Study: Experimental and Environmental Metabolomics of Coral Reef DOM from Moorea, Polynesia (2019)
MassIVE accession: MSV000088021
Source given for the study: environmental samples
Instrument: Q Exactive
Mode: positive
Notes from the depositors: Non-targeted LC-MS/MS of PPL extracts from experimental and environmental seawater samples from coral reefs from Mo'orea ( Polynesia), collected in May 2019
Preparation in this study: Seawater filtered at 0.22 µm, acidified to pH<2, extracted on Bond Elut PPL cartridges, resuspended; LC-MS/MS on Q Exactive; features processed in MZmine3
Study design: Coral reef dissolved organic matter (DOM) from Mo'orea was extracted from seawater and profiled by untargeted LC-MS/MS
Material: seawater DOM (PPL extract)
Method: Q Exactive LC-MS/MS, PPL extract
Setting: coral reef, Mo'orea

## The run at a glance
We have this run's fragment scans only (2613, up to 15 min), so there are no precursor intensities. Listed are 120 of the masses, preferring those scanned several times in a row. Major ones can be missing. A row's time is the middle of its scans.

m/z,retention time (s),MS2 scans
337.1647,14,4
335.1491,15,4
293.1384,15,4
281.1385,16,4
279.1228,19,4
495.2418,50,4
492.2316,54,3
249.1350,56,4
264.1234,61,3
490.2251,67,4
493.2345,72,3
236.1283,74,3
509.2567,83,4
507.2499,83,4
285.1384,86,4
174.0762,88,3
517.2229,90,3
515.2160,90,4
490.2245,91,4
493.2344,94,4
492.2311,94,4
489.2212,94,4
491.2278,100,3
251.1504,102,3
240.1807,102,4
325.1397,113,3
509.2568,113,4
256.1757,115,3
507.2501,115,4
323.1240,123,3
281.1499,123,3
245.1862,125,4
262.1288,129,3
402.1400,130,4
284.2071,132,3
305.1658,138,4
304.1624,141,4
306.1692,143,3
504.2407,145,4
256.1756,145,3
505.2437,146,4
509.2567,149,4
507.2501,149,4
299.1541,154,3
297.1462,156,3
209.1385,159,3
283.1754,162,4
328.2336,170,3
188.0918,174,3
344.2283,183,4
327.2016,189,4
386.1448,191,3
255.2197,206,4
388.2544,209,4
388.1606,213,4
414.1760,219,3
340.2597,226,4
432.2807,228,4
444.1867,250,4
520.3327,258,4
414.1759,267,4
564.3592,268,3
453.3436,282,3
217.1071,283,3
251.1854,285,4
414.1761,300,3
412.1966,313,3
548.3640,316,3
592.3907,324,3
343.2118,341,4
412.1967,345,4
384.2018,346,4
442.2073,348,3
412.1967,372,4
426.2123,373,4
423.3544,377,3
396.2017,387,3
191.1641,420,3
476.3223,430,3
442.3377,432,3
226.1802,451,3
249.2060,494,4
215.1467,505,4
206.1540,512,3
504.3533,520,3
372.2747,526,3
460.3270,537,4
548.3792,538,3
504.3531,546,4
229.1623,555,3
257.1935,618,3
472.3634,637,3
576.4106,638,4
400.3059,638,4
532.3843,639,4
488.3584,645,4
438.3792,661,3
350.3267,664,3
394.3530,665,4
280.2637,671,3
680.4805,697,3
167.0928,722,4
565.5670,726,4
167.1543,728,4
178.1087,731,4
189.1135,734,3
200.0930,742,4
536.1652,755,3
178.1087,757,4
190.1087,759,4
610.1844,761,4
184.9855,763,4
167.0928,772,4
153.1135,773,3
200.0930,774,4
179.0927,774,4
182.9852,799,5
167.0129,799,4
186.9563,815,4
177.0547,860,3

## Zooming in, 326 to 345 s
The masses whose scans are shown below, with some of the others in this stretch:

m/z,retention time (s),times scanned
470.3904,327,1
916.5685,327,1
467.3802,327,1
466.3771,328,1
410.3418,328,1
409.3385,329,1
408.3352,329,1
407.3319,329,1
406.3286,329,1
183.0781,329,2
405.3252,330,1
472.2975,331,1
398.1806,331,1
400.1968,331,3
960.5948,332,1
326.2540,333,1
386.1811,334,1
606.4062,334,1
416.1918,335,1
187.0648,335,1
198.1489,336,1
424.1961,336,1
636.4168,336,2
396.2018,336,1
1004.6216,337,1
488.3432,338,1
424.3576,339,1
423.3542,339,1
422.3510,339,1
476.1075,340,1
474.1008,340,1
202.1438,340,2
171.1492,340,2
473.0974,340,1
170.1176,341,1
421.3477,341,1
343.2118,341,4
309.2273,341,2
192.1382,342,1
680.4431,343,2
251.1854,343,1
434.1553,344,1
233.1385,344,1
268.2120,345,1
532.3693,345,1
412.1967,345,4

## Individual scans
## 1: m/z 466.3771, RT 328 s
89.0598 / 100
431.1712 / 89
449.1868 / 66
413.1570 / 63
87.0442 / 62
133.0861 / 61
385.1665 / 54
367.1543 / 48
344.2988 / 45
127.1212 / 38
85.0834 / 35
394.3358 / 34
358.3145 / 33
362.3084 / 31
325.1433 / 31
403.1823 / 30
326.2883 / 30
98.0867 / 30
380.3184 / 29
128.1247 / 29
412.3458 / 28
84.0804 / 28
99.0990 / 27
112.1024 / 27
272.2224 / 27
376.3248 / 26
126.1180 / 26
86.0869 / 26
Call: Losses from the precursor: 3 H2O to 412.3458. Small ions: 133.0861 C6H13O3+, 89.0598 C4H9O2+, 87.0442 C4H7O2+, 84.0804 C5H10N+. Often a marker: 133.0861 (polyethylene glycol unit), 89.0598 (polyethylene glycol unit), 84.0804 (lysine or pipecolate immonium); isomers are possible.

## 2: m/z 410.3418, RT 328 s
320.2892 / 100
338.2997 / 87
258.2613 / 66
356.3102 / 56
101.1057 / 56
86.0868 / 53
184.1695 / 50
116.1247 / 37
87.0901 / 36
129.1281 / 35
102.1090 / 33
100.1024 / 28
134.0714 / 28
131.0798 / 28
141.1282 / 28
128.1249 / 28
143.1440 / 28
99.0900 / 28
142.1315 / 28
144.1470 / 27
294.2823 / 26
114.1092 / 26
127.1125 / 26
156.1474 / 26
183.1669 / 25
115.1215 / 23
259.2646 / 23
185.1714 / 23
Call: Losses from the precursor: 3 H2O to 356.3102. Small ions: 134.0714 C7H8N3+.

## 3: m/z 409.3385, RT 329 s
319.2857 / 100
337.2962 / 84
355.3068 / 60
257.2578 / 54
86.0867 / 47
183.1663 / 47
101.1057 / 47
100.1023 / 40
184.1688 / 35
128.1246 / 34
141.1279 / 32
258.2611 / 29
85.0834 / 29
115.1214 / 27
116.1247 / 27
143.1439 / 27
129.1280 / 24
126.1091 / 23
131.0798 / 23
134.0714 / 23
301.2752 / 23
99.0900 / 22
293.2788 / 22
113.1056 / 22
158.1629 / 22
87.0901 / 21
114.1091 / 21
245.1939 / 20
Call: Losses from the precursor: 3 H2O to 355.3068. Small ions: 141.1279 C9H17O+, 134.0714 C7H8N3+, 129.1280 C8H17O+.

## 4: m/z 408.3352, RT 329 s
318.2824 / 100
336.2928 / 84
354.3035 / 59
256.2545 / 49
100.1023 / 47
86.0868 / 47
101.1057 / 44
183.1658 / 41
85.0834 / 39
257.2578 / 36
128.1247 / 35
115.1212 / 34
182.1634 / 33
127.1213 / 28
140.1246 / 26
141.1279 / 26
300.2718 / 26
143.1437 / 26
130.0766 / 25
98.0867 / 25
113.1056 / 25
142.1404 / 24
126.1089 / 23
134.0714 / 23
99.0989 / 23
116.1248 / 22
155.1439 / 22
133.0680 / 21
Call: Losses from the precursor: 3 H2O to 354.3035. Small ions: 143.1437 C9H19O+, 141.1279 C9H17O+, 134.0714 C7H8N3+.

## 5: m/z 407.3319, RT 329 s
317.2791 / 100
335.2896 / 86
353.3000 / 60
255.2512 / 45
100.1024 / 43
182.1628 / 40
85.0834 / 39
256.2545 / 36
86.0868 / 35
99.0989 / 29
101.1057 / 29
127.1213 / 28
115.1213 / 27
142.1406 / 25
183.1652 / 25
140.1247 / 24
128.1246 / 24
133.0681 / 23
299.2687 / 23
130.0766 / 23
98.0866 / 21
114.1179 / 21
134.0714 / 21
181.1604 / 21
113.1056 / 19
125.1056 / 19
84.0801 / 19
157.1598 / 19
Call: Losses from the precursor: 3 H2O to 353.3000. Small ions: 134.0714 C7H8N3+.

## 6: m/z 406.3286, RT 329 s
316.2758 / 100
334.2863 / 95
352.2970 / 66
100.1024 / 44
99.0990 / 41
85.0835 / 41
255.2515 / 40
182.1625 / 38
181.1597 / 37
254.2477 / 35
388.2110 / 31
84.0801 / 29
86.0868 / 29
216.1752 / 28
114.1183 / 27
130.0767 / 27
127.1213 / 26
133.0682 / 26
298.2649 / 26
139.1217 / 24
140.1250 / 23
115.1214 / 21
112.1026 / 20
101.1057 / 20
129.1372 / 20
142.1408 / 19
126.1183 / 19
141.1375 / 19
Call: Losses from the precursor: 3 H2O to 352.2970.

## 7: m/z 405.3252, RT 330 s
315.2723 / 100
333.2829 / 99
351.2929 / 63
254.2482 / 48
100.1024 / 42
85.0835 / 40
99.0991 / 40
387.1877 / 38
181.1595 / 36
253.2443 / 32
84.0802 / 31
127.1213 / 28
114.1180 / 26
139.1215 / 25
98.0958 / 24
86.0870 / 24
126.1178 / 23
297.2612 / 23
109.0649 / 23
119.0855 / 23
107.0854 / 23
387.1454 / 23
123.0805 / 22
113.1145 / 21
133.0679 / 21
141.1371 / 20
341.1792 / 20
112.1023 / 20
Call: Losses from the precursor: 3 H2O to 351.2929. Small ions: 123.0805 C8H11O+, 119.0855 C9H11+, 109.0649 C7H9O+, 107.0854 C8H11+.

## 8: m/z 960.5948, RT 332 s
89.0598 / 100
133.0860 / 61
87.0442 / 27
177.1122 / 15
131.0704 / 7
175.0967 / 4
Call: Likely OCCOCCOCCOCCOCCOCCOCCOCCOCCOCCOCCOCCOCCOCCOCCOCCOCCOCCOCCOCCOCCO (C42H86O22, [M+NH4]+). Confidence 0.77.
Peaks: 177.1122: C8H17O4+; 175.0967: C8H15O4+; 133.0860: C6H13O3+; 131.0704: C6H11O3+; 89.0598: C4H9O2+; 87.0442: C4H7O2+
Possible structures for C42H86O22 [M+NH4]+ (probability): OCCOCCOCCOCCOCCOCCOCCOCCOCCOCCOCCOCCOCCOCCOCCOCCOCCOCCOCCOCCOCCO, p=0.77; not listed, p=0.23

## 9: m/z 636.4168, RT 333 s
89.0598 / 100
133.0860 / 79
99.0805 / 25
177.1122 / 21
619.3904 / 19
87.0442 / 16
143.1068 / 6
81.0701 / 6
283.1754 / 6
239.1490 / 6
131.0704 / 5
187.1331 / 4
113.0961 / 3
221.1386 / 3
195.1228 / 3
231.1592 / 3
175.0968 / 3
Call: Ion C28H62NO14+, likely [M+NH4]+ of C28H58O14; structure open. Confidence 0.99.
Peaks: 619.3904: C28H59O14+ (loss of NH3); 283.1754: C12H27O7+; 239.1490: C10H23O6+; 177.1122: C8H17O4+; 143.1068: C8H15O2+; 133.0860: C6H13O3+; 131.0704: C6H11O3+; 99.0805: C6H11O+; 89.0598: C4H9O2+; 87.0442: C4H7O2+; 81.0701: C6H9+

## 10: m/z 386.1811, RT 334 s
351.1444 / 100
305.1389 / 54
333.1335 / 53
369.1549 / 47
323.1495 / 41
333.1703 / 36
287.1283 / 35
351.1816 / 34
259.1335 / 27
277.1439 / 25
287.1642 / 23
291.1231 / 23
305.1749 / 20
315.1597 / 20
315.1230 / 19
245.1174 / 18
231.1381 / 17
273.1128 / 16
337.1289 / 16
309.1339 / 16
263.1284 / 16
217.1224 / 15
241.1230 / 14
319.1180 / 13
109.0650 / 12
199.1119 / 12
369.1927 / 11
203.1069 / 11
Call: Ion C18H28NO8+, likely [M+NH4]+ of C18H24O8; structure open. Confidence 0.98.
Peaks: 369.1549: C18H25O8+ (loss of NH3); 351.1444: C18H23O7+ (loss of H2O + NH3); 337.1289: C17H21O7+; 333.1335: C18H21O6+ (loss of 2 H2O + NH3); 323.1495: C17H23O6+ (loss of CH5NO2); 319.1180: C17H19O6+; 315.1230: C18H19O5+; 309.1339: C16H21O6+ (loss of C2H7NO2); 305.1389: C17H21O5+; 291.1231: C16H19O5+; 287.1283: C17H19O4+; 277.1439: C16H21O4+; 273.1128: C16H17O4+; 263.1284: C15H19O4+; 259.1335: C16H19O3+; 245.1174: C15H17O3+; 241.1230: C16H17O2+; 231.1381: C15H19O2+; 217.1224: C14H17O2+; 203.1069: C13H15O2+; 199.1119: C14H15O+; 109.0650: C7H9O+

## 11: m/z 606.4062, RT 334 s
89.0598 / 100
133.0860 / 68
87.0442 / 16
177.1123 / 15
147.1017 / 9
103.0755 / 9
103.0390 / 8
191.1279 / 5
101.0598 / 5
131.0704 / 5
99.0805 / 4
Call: Ion C27H60NO13+, likely [M+NH4]+ of C27H56O13; structure open. Confidence 0.98. Likely class: Organooxygen compounds.
Peaks: 191.1279: C9H19O4+; 177.1123: C8H17O4+; 147.1017: C7H15O3+; 133.0860: C6H13O3+; 131.0704: C6H11O3+; 103.0755: C5H11O2+; 103.0390: C4H7O3+; 101.0598: C5H9O2+; 89.0598: C4H9O2+; 87.0442: C4H7O2+

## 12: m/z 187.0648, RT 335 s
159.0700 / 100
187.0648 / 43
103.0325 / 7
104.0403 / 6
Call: Ion C6H11N4OS+, likely [M+H]+ of C6H10N4OS; structure open. Confidence 0.72.
Peaks: 187.0648: precursor; 159.0700: C5H11N4S+ (loss of CO); 103.0325: C3H7N2S+ (loss of C3H4N2O)

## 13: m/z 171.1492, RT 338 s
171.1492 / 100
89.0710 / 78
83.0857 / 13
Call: Ion C9H19N2O+, likely [M+H]+ of C9H18N2O; structure open. Confidence 0.93.
Peaks: 171.1492: precursor; 89.0710: C3H9N2O+ (loss of C6H10); 83.0857: C6H11+ (loss of C3H8N2O)
Possible structures for C9H18N2O [M+H]+ (probability): 2-amino-N-cyclohexylpropanamide, CC(N)C(=O)NC1CCCCC1, p=0.08; 2-(methylamino)-N-(1-methylcyclopentyl)acetamide, CNCC(=O)NC1(C)CCCC1, p=0.04; 1-Cyclohexyl-3-ethylurea, CCNC(=O)NC1CCCCC1, p=0.04; not listed, p=0.84

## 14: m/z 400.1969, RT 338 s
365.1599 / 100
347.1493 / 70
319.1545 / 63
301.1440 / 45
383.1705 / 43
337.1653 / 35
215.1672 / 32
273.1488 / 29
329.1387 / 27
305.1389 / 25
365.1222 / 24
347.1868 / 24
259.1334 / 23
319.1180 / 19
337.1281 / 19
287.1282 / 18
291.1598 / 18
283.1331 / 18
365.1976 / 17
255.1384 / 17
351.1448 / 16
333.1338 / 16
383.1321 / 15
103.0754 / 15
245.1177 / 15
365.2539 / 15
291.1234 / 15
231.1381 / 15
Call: Composition C19H30NO8+; not identified further. Confidence 1.00.
Peaks: 383.1705: C19H27O8+ (loss of NH3); 365.1599: C19H25O7+ (loss of H2O + NH3); 351.1448: C18H23O7+; 347.1493: C19H23O6+ (loss of 2 H2O + NH3); 337.1653: C18H25O6+ (loss of CH5NO2); 337.1281: C17H21O7+; 333.1338: C18H21O6+; 329.1387: C19H21O5+; 319.1545: C18H23O5+; 319.1180: C17H19O6+; 305.1389: C17H21O5+; 301.1440: C18H21O4+; 291.1598: C17H23O4+; 291.1234: C16H19O5+; 287.1282: C17H19O4+; 283.1331: C18H19O3+; 273.1488: C17H21O3+; 259.1334: C16H19O3+; 255.1384: C17H19O2+; 231.1381: C15H19O2+; 215.1672: C15H21N+•; 103.0754: C5H11O2+

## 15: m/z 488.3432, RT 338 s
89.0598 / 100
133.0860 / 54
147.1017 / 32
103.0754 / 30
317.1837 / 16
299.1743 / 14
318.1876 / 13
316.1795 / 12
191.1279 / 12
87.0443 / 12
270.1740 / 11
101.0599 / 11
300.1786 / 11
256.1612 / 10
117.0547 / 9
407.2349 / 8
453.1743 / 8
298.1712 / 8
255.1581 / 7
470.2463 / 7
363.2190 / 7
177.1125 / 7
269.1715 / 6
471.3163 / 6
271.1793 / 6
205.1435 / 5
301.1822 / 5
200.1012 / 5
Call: Ion C22H50NO10+, likely [M+NH4]+ of C22H46O10; structure open. Confidence 0.93. Likely class: Organooxygen compounds.
Peaks: 471.3163: C22H47O10+ (loss of NH3); 205.1435: C10H21O4+; 191.1279: C9H19O4+; 177.1125: C8H17O4+; 147.1017: C7H15O3+; 133.0860: C6H13O3+; 117.0547: C5H9O3+; 103.0754: C5H11O2+; 101.0599: C5H9O2+; 89.0598: C4H9O2+; 87.0443: C4H7O2+

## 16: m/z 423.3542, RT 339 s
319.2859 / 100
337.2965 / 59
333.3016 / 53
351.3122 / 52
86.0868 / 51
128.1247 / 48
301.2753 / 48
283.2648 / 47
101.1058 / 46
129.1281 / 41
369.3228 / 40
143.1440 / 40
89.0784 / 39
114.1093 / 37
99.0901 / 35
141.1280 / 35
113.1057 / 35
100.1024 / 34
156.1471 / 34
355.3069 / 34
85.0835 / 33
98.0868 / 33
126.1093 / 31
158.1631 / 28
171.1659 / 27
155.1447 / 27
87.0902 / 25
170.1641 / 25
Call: Losses from the precursor: 3 H2O to 369.3228. Small ions: 141.1280 C9H17O+.

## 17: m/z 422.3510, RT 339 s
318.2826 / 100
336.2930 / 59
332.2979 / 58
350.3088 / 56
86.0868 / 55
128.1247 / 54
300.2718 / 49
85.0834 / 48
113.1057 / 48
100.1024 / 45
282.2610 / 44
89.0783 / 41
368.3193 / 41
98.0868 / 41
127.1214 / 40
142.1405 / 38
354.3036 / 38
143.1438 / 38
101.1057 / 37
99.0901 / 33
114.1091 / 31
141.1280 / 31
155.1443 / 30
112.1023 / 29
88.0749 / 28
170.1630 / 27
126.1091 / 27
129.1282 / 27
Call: Losses from the precursor: 3 H2O to 368.3193. Small ions: 141.1280 C9H17O+.

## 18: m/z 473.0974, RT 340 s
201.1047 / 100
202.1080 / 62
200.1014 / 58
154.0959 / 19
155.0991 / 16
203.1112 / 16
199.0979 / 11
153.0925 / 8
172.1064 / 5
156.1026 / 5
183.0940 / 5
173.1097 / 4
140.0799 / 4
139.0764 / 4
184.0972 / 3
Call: Unassigned.

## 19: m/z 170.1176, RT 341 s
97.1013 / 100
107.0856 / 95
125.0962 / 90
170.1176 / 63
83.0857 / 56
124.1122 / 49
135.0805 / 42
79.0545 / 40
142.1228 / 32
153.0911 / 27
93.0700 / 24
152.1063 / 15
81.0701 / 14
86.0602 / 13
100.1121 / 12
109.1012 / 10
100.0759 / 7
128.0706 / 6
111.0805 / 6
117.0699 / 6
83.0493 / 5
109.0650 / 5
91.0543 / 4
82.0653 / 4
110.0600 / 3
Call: Composition C9H16NO2+; not identified further. May be an in-source fragment. Confidence 1.00.
Peaks: 170.1176: precursor; 153.0911: C9H13O2+ (loss of NH3); 152.1063: C9H14NO+ (loss of H2O); 142.1228: C8H16NO+ (loss of CO); 135.0805: C9H11O+ (loss of H2O + NH3); 128.0706: C6H10NO2+ (loss of C3H6); 125.0962: C8H13O+ (loss of CH3NO); 124.1122: C8H14N+ (loss of CH2O2); 117.0699: C9H9+ (loss of 2 H2O + NH3); 111.0805: C7H11O+ (loss of C2H5NO); 109.1012: C8H13+ (loss of CH3NO2); 109.0650: C7H9O+ (loss of C2H7NO); 107.0856: C8H11+ (loss of CH5NO2); 100.1121: C6H14N+ (loss of C3H2O2); 100.0759: C5H10NO+ (loss of C4H6O); 97.1013: C7H13+ (loss of C2H3NO2); 93.0700: C7H9+ (loss of C2H7NO2); 91.0543: C7H7+; 86.0602: C4H8NO+ (loss of C5H8O); 83.0857: C6H11+ (loss of C3H5NO2); 83.0493: C5H7O+ (loss of C4H9NO); 81.0701: C6H9+ (loss of C3H7NO2); 79.0545: C6H7+ (loss of C3H9NO2)

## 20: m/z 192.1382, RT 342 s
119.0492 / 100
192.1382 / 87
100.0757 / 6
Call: Composition C12H18NO+; not identified further. Confidence 1.00. Likely class: Benzene and substituted derivatives.
Peaks: 192.1382: precursor; 119.0492: C8H7O+ (loss of C4H11N); 100.0757: C5H10NO+ (loss of C7H8)

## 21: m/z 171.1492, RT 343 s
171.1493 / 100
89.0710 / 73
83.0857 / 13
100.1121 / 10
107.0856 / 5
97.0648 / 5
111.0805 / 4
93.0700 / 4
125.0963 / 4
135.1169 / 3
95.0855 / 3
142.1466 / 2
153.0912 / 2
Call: Ion C9H19N2O+, likely [M+H]+ of C9H18N2O; structure open. Confidence 0.96.
Peaks: 171.1493: precursor; 125.0963: C8H13O+ (loss of CH6N2); 111.0805: C7H11O+ (loss of C2H8N2); 107.0856: C8H11+; 100.1121: C6H14N+ (loss of C3H5NO); 97.0648: C6H9O+ (loss of C3H10N2); 93.0700: C7H9+; 89.0710: C3H9N2O+ (loss of C6H10); 83.0857: C6H11+ (loss of C3H8N2O)

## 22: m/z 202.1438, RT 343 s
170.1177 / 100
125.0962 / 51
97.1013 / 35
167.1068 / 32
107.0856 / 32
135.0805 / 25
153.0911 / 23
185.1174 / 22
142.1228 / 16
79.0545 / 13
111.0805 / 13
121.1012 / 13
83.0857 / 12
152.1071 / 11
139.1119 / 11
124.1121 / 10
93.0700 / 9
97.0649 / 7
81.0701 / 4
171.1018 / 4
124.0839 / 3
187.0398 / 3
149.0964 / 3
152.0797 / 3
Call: Composition C10H20NO3+; not identified further. Confidence 1.00.
Peaks: 185.1174: C10H17O3+ (loss of NH3); 171.1018: C9H15O3+ (loss of CH5N); 170.1177: C9H16NO2+ (loss of CH4O); 167.1068: C10H15O2+ (loss of H2O + NH3); 153.0911: C9H13O2+; 152.1071: C9H14NO+; 142.1228: C8H16NO+ (loss of C2H4O2); 139.1119: C9H15O+ (loss of CH5NO2); 135.0805: C9H11O+; 125.0962: C8H13O+ (loss of C2H7NO2); 124.1121: C8H14N+ (loss of C2H6O3); 121.1012: C9H13+; 111.0805: C7H11O+ (loss of C3H9NO2); 107.0856: C8H11+; 97.1013: C7H13+; 97.0649: C6H9O+; 93.0700: C7H9+; 83.0857: C6H11+; 81.0701: C6H9+; 79.0545: C6H7+

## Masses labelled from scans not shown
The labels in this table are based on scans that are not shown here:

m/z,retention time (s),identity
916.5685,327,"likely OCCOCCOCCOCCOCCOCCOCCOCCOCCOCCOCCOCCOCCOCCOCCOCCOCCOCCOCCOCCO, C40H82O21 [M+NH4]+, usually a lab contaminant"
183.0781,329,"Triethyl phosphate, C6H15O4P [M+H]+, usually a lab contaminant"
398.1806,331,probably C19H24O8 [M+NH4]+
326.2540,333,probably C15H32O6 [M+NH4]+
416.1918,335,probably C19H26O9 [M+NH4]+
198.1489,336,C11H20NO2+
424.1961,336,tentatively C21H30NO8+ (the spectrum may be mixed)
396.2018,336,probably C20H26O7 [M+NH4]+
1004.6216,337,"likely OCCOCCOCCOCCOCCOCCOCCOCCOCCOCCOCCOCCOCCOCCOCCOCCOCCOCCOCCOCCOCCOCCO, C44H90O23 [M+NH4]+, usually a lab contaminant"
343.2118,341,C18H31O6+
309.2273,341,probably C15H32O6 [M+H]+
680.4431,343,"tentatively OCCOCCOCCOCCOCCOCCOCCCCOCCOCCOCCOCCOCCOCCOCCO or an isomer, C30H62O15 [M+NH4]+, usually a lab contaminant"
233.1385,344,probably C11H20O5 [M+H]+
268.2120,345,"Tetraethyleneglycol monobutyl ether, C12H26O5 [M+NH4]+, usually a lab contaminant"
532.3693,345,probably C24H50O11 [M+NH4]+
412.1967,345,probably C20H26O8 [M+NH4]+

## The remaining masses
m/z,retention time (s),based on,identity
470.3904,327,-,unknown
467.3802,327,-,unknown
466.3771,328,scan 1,unknown
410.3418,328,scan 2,unknown
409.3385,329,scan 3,unknown
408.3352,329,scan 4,unknown
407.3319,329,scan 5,unknown
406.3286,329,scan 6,unknown
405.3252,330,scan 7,unknown
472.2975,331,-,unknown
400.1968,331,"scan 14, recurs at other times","C19H30NO8+ (perhaps background, or a peak's tail)"
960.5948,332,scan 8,"likely OCCOCCOCCOCCOCCOCCOCCOCCOCCOCCOCCOCCOCCOCCOCCOCCOCCOCCOCCOCCOCCO, C42H86O22 [M+NH4]+, usually a lab contaminant"
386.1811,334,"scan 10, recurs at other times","probably C18H24O8 [M+NH4]+ (perhaps background, or a peak's tail)"
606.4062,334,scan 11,probably C27H56O13 [M+NH4]+
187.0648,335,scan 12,probably C6H10N4OS [M+H]+
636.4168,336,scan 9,"probably C28H58O14 [M+NH4]+, in a PEG-type series, so probably a contaminant"
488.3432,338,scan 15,probably C22H46O10 [M+NH4]+
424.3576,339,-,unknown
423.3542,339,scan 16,unknown
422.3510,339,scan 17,unknown
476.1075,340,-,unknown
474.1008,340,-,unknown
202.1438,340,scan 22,C10H20NO3+
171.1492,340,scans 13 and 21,probably C9H18N2O [M+H]+
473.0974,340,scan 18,unknown
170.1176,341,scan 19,C9H16NO2+
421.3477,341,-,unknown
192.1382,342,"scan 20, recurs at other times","C12H18NO+ (perhaps background, or a peak's tail)"
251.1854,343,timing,"probably [M+H]+ of the molecule that gives 268.2120 (Tetraethyleneglycol monobutyl ether), usually a lab contaminant"
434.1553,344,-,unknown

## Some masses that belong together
- At 345 s, 2 masses probably come from one molecule, Tetraethyleneglycol monobutyl ether (C12H26O5), usually a lab contaminant: 268.2120 [M+NH4]+ and 251.1854 [M+H]+.